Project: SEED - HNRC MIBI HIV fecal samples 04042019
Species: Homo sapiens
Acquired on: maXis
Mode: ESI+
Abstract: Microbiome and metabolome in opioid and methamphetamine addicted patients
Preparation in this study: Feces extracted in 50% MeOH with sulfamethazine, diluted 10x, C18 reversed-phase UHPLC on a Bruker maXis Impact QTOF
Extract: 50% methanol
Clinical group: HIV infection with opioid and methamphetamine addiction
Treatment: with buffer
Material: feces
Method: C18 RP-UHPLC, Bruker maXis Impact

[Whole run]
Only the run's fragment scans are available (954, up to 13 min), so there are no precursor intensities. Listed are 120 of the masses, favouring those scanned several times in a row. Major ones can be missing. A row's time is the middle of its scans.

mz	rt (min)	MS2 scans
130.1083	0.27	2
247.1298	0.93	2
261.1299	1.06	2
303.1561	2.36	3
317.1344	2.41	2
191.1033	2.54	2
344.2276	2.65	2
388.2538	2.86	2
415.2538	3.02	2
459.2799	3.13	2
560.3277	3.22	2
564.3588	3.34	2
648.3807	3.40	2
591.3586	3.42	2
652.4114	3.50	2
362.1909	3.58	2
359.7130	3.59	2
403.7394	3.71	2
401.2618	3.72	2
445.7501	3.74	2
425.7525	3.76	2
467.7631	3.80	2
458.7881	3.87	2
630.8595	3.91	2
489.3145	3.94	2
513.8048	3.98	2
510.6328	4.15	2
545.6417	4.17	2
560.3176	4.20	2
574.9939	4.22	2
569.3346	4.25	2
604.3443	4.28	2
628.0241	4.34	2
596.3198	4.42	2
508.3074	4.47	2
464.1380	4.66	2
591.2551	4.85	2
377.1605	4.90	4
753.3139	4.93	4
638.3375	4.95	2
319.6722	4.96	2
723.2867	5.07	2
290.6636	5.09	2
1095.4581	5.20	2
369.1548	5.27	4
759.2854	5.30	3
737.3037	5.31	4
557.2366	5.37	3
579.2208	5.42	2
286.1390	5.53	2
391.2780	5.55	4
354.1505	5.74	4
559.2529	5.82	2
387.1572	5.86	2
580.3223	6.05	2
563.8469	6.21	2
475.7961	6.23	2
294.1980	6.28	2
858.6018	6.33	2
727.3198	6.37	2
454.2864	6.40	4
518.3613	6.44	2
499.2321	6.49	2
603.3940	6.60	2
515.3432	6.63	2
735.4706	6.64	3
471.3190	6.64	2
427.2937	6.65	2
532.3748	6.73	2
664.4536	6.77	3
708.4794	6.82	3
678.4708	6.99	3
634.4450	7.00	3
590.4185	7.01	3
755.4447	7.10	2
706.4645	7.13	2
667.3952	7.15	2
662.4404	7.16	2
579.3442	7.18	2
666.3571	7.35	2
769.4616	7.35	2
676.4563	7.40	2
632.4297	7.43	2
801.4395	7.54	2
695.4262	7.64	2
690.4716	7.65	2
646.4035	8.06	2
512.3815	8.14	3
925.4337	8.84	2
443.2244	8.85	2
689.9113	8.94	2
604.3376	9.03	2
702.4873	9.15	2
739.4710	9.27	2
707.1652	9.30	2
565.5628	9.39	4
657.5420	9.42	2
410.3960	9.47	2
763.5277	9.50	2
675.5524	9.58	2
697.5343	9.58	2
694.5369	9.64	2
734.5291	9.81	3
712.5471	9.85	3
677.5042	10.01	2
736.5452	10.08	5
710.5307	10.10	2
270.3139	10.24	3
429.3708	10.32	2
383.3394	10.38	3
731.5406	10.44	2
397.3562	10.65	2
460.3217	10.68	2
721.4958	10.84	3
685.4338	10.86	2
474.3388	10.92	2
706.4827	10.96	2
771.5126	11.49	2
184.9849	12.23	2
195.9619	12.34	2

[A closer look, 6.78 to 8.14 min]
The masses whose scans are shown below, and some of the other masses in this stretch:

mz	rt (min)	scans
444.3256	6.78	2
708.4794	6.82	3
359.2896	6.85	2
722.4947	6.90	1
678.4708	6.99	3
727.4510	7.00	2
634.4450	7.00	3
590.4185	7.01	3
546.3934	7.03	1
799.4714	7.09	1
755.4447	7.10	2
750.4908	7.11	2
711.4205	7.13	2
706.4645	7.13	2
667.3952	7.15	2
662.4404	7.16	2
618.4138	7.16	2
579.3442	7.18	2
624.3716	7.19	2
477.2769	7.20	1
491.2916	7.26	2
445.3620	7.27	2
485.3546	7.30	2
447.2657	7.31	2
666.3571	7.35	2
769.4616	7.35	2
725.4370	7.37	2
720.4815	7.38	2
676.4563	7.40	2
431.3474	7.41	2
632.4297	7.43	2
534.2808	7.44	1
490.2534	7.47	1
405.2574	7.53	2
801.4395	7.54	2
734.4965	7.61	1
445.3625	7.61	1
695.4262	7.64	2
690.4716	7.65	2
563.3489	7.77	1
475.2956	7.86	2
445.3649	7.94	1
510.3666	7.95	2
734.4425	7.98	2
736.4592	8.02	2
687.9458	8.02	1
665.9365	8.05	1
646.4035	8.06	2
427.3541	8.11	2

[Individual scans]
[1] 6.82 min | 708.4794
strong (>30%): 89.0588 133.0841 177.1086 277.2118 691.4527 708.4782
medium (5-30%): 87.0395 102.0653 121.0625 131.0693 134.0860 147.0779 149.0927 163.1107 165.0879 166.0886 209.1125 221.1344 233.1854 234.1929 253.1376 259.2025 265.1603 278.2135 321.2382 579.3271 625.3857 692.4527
Neutral losses: NH3 to 691.4527. By mass alone: 102.0653 C3H8N3O+, 89.0588 C4H9O2+. Possible markers: 89.0588 (polyethylene glycol unit). No confident formula. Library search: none.

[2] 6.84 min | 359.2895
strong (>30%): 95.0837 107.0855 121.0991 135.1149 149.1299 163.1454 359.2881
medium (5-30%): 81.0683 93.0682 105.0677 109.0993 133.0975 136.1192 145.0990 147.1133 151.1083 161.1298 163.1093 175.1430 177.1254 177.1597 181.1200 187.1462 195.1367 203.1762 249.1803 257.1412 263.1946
By mass alone: 107.0855 C8H11+. No confident formula. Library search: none.

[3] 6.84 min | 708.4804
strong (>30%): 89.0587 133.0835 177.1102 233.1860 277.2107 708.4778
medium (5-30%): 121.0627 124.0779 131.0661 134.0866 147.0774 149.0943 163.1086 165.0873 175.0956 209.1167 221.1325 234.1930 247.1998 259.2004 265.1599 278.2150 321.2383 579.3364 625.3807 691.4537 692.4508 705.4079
Neutral losses: NH3 to 691.4537. By mass alone: 89.0587 C4H9O2+. Possible markers: 89.0587 (polyethylene glycol unit). No confident formula. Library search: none.

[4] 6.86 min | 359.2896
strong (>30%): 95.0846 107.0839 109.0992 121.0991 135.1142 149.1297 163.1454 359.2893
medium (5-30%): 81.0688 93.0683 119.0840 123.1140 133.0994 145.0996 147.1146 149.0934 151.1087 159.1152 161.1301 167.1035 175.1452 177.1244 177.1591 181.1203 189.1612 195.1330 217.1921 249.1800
By mass alone: 95.0846 C7H11+, 81.0688 C6H9+. No confident formula. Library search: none.

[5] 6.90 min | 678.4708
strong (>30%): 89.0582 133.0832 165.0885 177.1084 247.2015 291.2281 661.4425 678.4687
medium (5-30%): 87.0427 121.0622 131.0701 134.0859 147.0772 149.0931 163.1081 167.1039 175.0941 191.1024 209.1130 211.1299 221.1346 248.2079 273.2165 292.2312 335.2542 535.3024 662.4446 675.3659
Neutral losses: NH3 to 661.4425. Tentative composition C35H69NO9P+. The call may need more than this one scan. Much of the strong signal is not assigned to this ion.

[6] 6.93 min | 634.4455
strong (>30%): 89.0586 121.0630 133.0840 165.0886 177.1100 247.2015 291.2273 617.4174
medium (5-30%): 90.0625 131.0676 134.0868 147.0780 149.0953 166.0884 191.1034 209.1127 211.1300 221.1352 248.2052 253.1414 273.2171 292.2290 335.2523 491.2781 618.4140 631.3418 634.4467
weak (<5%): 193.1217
Neutral losses: NH3 to 617.4174. By mass alone: 89.0586 C4H9O2+. Possible markers: 89.0586 (polyethylene glycol unit). Formula candidates: C32H64N3O7S+ 0.12. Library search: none.

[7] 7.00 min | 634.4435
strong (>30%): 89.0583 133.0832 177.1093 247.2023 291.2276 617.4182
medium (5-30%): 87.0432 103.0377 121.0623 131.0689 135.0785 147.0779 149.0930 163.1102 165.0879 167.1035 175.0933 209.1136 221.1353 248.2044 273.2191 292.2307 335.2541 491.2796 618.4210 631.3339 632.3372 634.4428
By mass alone: 103.0377 C4H7O3+, 87.0432 C4H7O2+. No confident formula. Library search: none.

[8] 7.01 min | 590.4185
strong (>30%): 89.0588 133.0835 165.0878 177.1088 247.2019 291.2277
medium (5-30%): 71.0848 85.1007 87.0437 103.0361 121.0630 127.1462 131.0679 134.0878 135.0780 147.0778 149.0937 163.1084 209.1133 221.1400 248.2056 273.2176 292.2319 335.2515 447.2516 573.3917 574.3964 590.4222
Neutral losses: NH3 to 573.3917. By mass alone: 89.0588 C4H9O2+, 87.0437 C4H7O2+, 85.1007 C6H13+, 71.0848 C5H11+. Possible markers: 89.0588 (polyethylene glycol unit). No confident formula. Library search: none.

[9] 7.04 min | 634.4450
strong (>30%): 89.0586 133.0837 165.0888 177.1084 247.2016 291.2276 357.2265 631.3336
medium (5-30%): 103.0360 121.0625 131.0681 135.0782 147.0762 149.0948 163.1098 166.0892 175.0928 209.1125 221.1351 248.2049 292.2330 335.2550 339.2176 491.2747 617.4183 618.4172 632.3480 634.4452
Neutral losses: NH3 to 617.4183. By mass alone: 147.0762 C5H11N2O3+, 89.0586 C4H9O2+. Possible markers: 89.0586 (polyethylene glycol unit). No confident formula. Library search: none.

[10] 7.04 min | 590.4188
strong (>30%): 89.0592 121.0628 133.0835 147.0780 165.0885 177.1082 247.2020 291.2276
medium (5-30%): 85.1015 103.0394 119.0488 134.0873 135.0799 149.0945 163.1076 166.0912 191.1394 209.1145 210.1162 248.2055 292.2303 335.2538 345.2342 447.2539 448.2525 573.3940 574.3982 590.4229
By mass alone: 135.0799 C9H11O+, 103.0394 C4H7O3+, 89.0592 C4H9O2+, 85.1015 C6H13+. Possible markers: 89.0592 (polyethylene glycol unit). No confident formula. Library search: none.

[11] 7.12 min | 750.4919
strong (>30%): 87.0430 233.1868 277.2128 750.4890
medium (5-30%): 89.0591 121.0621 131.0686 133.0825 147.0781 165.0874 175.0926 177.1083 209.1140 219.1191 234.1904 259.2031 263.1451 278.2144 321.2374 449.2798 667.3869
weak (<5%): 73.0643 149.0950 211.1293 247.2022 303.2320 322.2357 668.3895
By mass alone: 89.0591 C4H9O2+, 87.0430 C4H7O2+. No confident formula. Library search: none.

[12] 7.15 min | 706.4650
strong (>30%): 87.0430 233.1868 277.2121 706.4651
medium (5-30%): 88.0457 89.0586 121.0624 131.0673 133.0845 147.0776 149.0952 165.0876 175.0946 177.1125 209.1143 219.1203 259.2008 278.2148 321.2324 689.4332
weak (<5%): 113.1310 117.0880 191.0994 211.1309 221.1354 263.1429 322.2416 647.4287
By mass alone: 89.0586 C4H9O2+, 87.0430 C4H7O2+. No confident formula. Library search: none.

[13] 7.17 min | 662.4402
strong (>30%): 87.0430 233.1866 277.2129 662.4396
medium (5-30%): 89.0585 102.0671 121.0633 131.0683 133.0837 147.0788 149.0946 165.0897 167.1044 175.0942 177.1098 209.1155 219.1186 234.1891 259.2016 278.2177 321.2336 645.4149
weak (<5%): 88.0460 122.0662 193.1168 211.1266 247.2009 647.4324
By mass alone: 89.0585 C4H9O2+, 87.0430 C4H7O2+. No confident formula. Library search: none.

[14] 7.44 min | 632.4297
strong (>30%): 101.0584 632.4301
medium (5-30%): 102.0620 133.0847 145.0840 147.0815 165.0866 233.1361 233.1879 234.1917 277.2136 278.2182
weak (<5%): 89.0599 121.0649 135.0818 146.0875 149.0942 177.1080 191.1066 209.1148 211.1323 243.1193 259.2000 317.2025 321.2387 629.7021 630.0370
Formula candidates: C32H62N3O7S+ 0.19. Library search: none.

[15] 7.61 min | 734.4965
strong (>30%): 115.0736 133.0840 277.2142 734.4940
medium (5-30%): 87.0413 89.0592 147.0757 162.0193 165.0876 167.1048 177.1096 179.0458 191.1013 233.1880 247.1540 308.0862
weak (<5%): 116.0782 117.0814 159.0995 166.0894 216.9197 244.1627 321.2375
By mass alone: 147.0757 C5H11N2O3+, 89.0592 C4H9O2+. No confident formula. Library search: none.

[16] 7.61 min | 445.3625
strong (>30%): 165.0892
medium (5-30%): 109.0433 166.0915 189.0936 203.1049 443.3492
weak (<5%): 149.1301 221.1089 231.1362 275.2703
Tentative composition C24H49N2O5+. This ion alone may not settle the call. Much of the strong signal is not assigned to this ion.

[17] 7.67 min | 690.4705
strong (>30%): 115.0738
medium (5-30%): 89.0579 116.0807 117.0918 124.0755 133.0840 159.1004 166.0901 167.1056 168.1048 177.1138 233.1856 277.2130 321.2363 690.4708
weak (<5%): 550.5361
By mass alone: 124.0755 C7H10NO+, 116.0807 C4H10N3O+. No confident formula. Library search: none.

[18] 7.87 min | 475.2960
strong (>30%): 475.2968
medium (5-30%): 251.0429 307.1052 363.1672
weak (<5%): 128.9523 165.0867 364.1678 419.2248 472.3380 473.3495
Tentative composition C28H44O4P+. This scan alone may not settle the call.

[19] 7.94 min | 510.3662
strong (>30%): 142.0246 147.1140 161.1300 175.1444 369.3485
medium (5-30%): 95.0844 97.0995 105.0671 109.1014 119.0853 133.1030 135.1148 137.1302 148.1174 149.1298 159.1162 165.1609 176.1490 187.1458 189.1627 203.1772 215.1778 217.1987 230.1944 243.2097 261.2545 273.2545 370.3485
By mass alone: 159.1162 C12H15+, 119.0853 C9H11+, 109.1014 C8H13+, 95.0844 C7H11+. No confident formula. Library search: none.

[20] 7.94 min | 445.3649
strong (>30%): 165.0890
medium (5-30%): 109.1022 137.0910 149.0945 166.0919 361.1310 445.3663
Tentative composition C29H49O3+. This scan alone may not settle the call. Much of the strong signal is not assigned to this ion.

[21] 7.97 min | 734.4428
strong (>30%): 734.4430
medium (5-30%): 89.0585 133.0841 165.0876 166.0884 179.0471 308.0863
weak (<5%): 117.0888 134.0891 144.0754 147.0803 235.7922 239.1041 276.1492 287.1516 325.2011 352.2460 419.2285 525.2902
By mass alone: 144.0754 C5H10N3O2+, 89.0585 C4H9O2+. Possible markers: 89.0585 (polyethylene glycol unit). No confident formula. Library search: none.

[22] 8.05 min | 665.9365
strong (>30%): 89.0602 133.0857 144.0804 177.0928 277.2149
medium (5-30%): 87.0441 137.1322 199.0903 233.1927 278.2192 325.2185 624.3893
By mass alone: 144.0804 C10H10N+, 137.1322 C10H17+, 133.0857 C6H13O3+, 89.0602 C4H9O2+, 87.0441 C4H7O2+. Possible markers: 133.0857 (polyethylene glycol unit), 89.0602 (polyethylene glycol unit). No confident formula. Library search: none.

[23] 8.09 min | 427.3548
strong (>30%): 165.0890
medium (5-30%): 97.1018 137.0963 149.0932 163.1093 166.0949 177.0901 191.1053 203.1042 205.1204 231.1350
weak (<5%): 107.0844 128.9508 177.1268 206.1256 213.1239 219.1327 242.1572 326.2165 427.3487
Tentative composition C29H47O2+. This scan alone may not settle the call. Much of the strong signal is not assigned to this ion.

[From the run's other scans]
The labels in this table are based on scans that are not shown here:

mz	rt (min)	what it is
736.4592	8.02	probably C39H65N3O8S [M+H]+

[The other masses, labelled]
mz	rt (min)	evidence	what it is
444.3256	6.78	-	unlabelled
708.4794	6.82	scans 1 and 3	unlabelled
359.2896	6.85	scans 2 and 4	unlabelled
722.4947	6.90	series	probably a PEG-type polymer or detergent, one of a series 44.026 Da apart in neutral mass
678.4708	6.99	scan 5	tentatively C35H69NO9P+ (the spectrum may be mixed), in a PEG-type series, so probably a contaminant
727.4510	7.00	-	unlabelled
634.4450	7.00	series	probably a PEG-type polymer or detergent, one of a series 44.026 Da apart in neutral mass
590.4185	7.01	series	probably a PEG-type polymer or detergent, one of a series 44.026 Da apart in neutral mass
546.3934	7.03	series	probably a PEG-type polymer or detergent, one of a series 44.026 Da apart in neutral mass
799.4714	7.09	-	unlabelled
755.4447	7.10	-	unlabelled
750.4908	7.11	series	probably a PEG-type polymer or detergent, one of a series 44.026 Da apart in neutral mass
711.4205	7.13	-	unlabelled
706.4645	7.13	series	probably a PEG-type polymer or detergent, one of a series 44.026 Da apart in neutral mass
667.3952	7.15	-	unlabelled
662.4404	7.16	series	probably a PEG-type polymer or detergent, one of a series 44.026 Da apart in neutral mass
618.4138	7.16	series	probably a PEG-type polymer or detergent, one of a series 44.026 Da apart in neutral mass
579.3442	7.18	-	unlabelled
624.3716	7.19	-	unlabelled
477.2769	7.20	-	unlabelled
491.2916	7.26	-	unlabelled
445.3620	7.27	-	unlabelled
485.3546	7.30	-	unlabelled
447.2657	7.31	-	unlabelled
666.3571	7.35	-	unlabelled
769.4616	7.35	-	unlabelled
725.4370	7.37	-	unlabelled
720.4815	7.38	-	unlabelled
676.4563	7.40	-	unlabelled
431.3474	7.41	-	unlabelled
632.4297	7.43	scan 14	unlabelled
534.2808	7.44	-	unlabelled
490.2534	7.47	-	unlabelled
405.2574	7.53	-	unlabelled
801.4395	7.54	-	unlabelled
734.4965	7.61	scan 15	unlabelled
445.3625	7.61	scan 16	tentatively C24H49N2O5+ (the spectrum may be mixed)
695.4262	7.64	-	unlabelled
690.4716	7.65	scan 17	unlabelled
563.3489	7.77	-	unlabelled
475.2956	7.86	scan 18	tentatively C28H44O4P+
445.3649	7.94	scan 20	tentatively C29H49O3+ (the spectrum may be mixed)
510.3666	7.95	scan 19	unlabelled
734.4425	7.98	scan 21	unlabelled
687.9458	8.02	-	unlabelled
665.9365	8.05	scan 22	unlabelled
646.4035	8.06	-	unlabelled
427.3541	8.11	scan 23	tentatively C29H47O2+ (the spectrum may be mixed)